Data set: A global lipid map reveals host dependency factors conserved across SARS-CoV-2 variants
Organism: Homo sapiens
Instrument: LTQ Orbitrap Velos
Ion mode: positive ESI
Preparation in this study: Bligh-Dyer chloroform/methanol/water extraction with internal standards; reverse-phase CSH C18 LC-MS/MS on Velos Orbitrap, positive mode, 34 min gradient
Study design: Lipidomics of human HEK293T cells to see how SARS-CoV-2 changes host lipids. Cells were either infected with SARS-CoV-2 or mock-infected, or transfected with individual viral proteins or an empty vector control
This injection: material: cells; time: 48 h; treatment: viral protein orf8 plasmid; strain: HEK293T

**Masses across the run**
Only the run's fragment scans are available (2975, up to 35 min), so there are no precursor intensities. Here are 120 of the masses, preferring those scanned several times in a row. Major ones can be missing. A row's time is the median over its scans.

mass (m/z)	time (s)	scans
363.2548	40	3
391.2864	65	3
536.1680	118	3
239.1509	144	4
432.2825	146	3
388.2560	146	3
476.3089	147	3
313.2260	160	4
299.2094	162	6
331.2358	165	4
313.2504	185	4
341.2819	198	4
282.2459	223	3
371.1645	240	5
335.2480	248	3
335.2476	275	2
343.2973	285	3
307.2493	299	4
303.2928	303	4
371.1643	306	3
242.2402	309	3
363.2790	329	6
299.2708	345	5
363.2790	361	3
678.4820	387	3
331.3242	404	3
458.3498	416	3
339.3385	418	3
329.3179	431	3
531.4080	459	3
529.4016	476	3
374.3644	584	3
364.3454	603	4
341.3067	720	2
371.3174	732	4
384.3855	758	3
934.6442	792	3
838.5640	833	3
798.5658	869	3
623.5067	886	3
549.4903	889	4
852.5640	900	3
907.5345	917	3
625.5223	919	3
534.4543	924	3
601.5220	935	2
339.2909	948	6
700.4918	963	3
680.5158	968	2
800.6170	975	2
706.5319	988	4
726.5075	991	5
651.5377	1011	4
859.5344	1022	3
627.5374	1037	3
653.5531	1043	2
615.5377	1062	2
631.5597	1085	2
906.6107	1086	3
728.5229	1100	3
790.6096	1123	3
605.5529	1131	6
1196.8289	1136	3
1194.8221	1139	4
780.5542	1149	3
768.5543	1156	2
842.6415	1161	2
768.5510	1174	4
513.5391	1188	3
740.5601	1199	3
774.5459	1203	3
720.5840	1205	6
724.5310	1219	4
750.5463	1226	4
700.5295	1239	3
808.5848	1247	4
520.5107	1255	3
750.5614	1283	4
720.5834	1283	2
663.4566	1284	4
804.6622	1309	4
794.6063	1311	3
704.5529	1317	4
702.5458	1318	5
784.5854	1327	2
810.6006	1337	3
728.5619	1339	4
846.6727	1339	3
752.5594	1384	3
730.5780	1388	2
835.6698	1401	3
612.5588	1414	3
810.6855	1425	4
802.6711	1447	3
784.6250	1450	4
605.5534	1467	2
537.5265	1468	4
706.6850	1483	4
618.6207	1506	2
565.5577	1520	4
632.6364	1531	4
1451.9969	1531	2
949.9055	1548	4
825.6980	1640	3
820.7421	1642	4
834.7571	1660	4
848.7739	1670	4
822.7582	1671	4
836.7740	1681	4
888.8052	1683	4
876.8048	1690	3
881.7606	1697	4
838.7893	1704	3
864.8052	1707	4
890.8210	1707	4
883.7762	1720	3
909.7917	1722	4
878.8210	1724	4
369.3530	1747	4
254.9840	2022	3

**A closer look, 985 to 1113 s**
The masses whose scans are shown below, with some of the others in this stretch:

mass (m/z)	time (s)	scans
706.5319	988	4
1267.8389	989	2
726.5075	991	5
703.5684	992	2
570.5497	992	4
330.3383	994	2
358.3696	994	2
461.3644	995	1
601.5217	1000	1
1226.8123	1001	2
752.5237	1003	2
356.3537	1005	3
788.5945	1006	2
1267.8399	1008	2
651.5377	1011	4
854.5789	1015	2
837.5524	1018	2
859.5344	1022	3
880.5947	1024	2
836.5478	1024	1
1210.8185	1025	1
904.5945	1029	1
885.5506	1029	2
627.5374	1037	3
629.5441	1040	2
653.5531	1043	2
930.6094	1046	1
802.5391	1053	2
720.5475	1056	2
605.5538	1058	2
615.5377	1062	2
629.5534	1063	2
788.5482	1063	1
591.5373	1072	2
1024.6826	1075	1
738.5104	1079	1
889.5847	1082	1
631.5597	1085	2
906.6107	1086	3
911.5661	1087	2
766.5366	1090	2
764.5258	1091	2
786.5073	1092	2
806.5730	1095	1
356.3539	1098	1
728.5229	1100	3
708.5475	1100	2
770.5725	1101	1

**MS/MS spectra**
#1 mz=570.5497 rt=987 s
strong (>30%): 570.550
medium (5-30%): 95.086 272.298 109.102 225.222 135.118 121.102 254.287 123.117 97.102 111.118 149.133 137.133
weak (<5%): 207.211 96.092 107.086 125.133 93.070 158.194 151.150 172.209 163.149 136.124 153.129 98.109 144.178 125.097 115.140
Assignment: Tentative composition C35H72NO4+. A better scan would help confirm this. Estimated probability 0.59.
Assigned peaks: 570.550 = precursor; 225.222 = C15H29O+; 207.211 = C15H27+; 163.149 = C12H19+; 153.129 = C10H17O+; 149.133 = C11H17+; 137.133 = C10H17+; 135.118 = C10H15+; 125.133 = C9H17+; 125.097 = C8H13O+; 123.117 = C9H15+; 121.102 = C9H13+; 111.118 = C8H15+; 109.102 = C8H13+; 107.086 = C8H11+; 97.102 = C7H13+; 95.086 = C7H11+; 93.070 = C7H9+

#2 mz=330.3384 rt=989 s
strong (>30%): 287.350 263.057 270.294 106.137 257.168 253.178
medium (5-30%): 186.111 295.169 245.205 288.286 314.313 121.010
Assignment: Tentative composition C20H44NO2+. Some main peaks are unassigned, so the spectrum may be mixed.

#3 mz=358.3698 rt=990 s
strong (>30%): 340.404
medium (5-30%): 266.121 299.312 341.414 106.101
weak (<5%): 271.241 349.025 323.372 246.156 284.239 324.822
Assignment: Tentative composition C22H48NO2+. Some main peaks are unassigned, so the spectrum may be mixed.

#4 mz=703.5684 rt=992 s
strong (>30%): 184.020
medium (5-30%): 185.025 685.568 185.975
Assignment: Tentative composition C47H75O4+. A better scan would help confirm this. Some main peaks are unassigned, so the spectrum may be mixed.

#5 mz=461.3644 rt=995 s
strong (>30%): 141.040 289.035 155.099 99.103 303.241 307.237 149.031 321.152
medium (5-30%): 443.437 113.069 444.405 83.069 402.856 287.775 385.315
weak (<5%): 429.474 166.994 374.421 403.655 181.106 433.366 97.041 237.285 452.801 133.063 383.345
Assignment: The ion is C29H49O4+. A better scan would help confirm this. Some main peaks are unassigned, so the spectrum may be mixed.

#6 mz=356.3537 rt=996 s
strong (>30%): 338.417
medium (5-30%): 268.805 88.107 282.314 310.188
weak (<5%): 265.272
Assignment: The ion is C22H46NO2+. Some main peaks are unassigned, so the spectrum may be mixed.

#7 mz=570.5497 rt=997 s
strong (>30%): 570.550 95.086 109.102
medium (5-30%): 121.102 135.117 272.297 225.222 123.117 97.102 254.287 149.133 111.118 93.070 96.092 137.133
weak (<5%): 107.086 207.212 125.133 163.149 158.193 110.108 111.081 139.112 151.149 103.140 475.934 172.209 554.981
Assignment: Tentative composition C35H72NO4+. A better scan would help confirm this. Estimated probability 0.70.
Assigned peaks: 570.550 = precursor; 225.222 = C15H29O+; 207.212 = C15H27+; 163.149 = C12H19+; 151.149 = C11H19+; 149.133 = C11H17+; 139.112 = C9H15O+; 137.133 = C10H17+; 135.117 = C10H15+; 125.133 = C9H17+; 123.117 = C9H15+; 121.102 = C9H13+; 111.118 = C8H15+; 111.081 = C7H11O+; 109.102 = C8H13+; 107.086 = C8H11+; 97.102 = C7H13+; 95.086 = C7H11+; 93.070 = C7H9+

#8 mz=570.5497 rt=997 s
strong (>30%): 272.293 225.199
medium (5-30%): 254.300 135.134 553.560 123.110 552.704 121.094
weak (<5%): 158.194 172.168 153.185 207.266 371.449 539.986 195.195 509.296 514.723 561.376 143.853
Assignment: Tentative composition C35H72NO4+. A better scan would help confirm this. Some main peaks are unassigned, so the spectrum may be mixed.

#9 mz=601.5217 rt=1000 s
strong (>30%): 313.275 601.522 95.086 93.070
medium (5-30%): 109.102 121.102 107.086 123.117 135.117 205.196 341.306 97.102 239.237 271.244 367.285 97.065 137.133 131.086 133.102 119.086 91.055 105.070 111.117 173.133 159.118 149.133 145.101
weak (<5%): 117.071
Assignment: Tentative composition C39H69O4+.
Assigned peaks: 601.522 = precursor; 367.285 = C22H39O4+; 341.306 = C21H41O3+; 313.275 = C19H37O3+; 271.244 = C20H31+; 239.237 = C16H31O+; 205.196 = C15H25+; 173.133 = C13H17+; 159.118 = C12H15+; 149.133 = C11H17+; 145.101 = C11H13+; 137.133 = C10H17+; 135.117 = C10H15+; 133.102 = C10H13+; 131.086 = C10H11+; 123.117 = C9H15+; 121.102 = C9H13+; 119.086 = C9H11+; 117.071 = C9H9+; 111.117 = C8H15+; 109.102 = C8H13+; 107.086 = C8H11+; 105.070 = C8H9+; 97.102 = C7H13+; 97.065 = C6H9O+; 95.086 = C7H11+; 93.070 = C7H9+; 91.055 = C7H7+

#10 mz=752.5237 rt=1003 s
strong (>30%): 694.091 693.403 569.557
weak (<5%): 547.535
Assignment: The ion is C40H76NNaO8P+. A better scan would help confirm this. Some main peaks are unassigned, so the spectrum may be mixed.

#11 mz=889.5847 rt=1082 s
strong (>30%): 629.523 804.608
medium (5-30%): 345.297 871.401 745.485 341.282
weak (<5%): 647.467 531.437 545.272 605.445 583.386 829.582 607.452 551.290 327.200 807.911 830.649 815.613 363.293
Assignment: A weak lead: PI 38:3, C47H85O13P, [M+H]+. A better scan would help confirm this. Estimated probability 0.69.
Assigned peaks: 647.467 = C35H68O8P+

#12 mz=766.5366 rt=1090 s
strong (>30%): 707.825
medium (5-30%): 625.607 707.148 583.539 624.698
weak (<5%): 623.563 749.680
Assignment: The ion is C41H78NNaO8P+. A better scan would help confirm this. Some main peaks are unassigned, so the spectrum may be mixed.

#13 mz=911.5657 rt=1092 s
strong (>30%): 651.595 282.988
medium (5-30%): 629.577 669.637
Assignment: Appears at about the same time as scan 11, and together they fit one molecule, C47H85O13P, as [M+H]+ there and [M+Na]+ here. So this ion is probably C47H85NaO13P+.
Assigned peaks: 651.595 = C41H79O5+

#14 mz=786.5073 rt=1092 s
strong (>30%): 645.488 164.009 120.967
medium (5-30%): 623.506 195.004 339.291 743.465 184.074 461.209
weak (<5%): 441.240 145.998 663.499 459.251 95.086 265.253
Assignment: Tentative composition C43H74NNaO8P+. Estimated probability 0.80. Class: Glycerophospholipids.
Assigned peaks: 743.465 = C41H69NaO8P+ (C2H5N lost); 645.488 = C41H66NaO4+; 461.209 = C23H35NaO6P+; 339.291 = C21H39O3+; 195.004 = C3H9NaO6P+; 164.009 = C2H8NNaO4P+

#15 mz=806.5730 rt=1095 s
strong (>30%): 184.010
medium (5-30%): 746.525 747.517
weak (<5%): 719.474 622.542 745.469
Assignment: Tentative composition C46H81NO8P+. A better scan would help confirm this.

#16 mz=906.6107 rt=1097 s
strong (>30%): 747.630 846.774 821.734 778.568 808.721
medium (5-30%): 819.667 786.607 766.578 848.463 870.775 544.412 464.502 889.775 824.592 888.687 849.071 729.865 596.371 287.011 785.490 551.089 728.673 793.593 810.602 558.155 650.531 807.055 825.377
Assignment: Tentative composition C47H89NO13P+.

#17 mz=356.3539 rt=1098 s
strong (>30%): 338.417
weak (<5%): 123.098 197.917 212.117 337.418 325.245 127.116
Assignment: Tentative composition C22H46NO2+. Some main peaks are unassigned, so the spectrum may be mixed.

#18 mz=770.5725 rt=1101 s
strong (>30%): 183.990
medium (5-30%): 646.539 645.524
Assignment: Tentative composition C43H81NO8P+.

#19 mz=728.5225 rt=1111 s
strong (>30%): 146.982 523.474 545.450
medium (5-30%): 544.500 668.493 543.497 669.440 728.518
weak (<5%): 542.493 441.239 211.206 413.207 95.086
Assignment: C38H76NNaO8P+; most likely C38H76NO8P as [M+Na]+. No structure assigned. Estimated probability 0.88. Class: Glycerophospholipids.
Assigned peaks: 728.518 = precursor; 523.474 = C33H63O4+; 146.982 = C2H5NaO4P+

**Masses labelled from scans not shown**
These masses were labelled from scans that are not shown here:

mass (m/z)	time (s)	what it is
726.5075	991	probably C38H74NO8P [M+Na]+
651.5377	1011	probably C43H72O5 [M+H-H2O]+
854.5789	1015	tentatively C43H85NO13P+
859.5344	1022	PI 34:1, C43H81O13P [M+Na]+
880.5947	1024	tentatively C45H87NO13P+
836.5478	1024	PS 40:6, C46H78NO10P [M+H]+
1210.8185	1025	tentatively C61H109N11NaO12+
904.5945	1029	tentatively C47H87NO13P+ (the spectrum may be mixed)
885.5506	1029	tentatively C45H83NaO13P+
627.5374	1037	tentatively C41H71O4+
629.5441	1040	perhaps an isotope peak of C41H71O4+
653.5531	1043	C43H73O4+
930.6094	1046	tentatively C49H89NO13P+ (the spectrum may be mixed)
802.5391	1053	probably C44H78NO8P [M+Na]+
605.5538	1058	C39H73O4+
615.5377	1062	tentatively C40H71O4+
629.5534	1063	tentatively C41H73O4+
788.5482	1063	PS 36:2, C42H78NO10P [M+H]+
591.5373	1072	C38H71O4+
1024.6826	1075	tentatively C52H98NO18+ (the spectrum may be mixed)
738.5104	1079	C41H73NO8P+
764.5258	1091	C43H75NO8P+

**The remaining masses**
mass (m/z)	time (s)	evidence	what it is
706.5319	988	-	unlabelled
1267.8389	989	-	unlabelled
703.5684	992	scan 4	tentatively C47H75O4+ (the spectrum may be mixed)
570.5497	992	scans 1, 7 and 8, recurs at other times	tentatively C35H72NO4+ (perhaps background, or a peak's tail)
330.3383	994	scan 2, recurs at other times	tentatively C20H44NO2+ (the spectrum may be mixed) (perhaps background, or a peak's tail)
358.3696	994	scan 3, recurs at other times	tentatively C22H48NO2+ (the spectrum may be mixed) (perhaps background, or a peak's tail)
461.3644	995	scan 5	probably C29H49O4+ (the spectrum may be mixed)
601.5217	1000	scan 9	tentatively C39H69O4+
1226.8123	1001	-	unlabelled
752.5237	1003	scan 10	probably C40H76NNaO8P+ (the spectrum may be mixed)
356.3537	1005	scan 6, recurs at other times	probably C22H46NO2+ (the spectrum may be mixed) (perhaps background, or a peak's tail)
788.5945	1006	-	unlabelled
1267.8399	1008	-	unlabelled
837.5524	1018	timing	probably [M+H]+ of the molecule that gives 859.5344 (PI 34:1)
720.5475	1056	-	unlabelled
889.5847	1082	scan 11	tentatively PI 38:3, C47H85O13P [M+H]+
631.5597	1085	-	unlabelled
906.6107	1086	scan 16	tentatively C47H89NO13P+
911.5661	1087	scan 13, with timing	probably [M+Na]+ of the molecule that gives 889.5847 (tentatively PI 38:3)
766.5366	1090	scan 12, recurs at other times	probably C41H78NNaO8P+ (the spectrum may be mixed) (perhaps background, or a peak's tail)
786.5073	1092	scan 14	tentatively C43H74NNaO8P+
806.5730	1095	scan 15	tentatively C46H81NO8P+
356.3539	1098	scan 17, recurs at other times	tentatively C22H46NO2+ (the spectrum may be mixed) (perhaps background, or a peak's tail)
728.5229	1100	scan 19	probably C38H76NO8P [M+Na]+
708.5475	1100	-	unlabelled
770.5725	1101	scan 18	tentatively C43H81NO8P+

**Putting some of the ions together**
- At 1022 s, 2 masses probably come from one molecule, PI 34:1 (C43H81O13P): 859.5344 [M+Na]+ and 837.5524 [M+H]+.
- At 1082 s, 2 masses probably come from one molecule, tentatively PI 38:3 (C47H85O13P): 889.5847 [M+H]+ and 911.5661 [M+Na]+.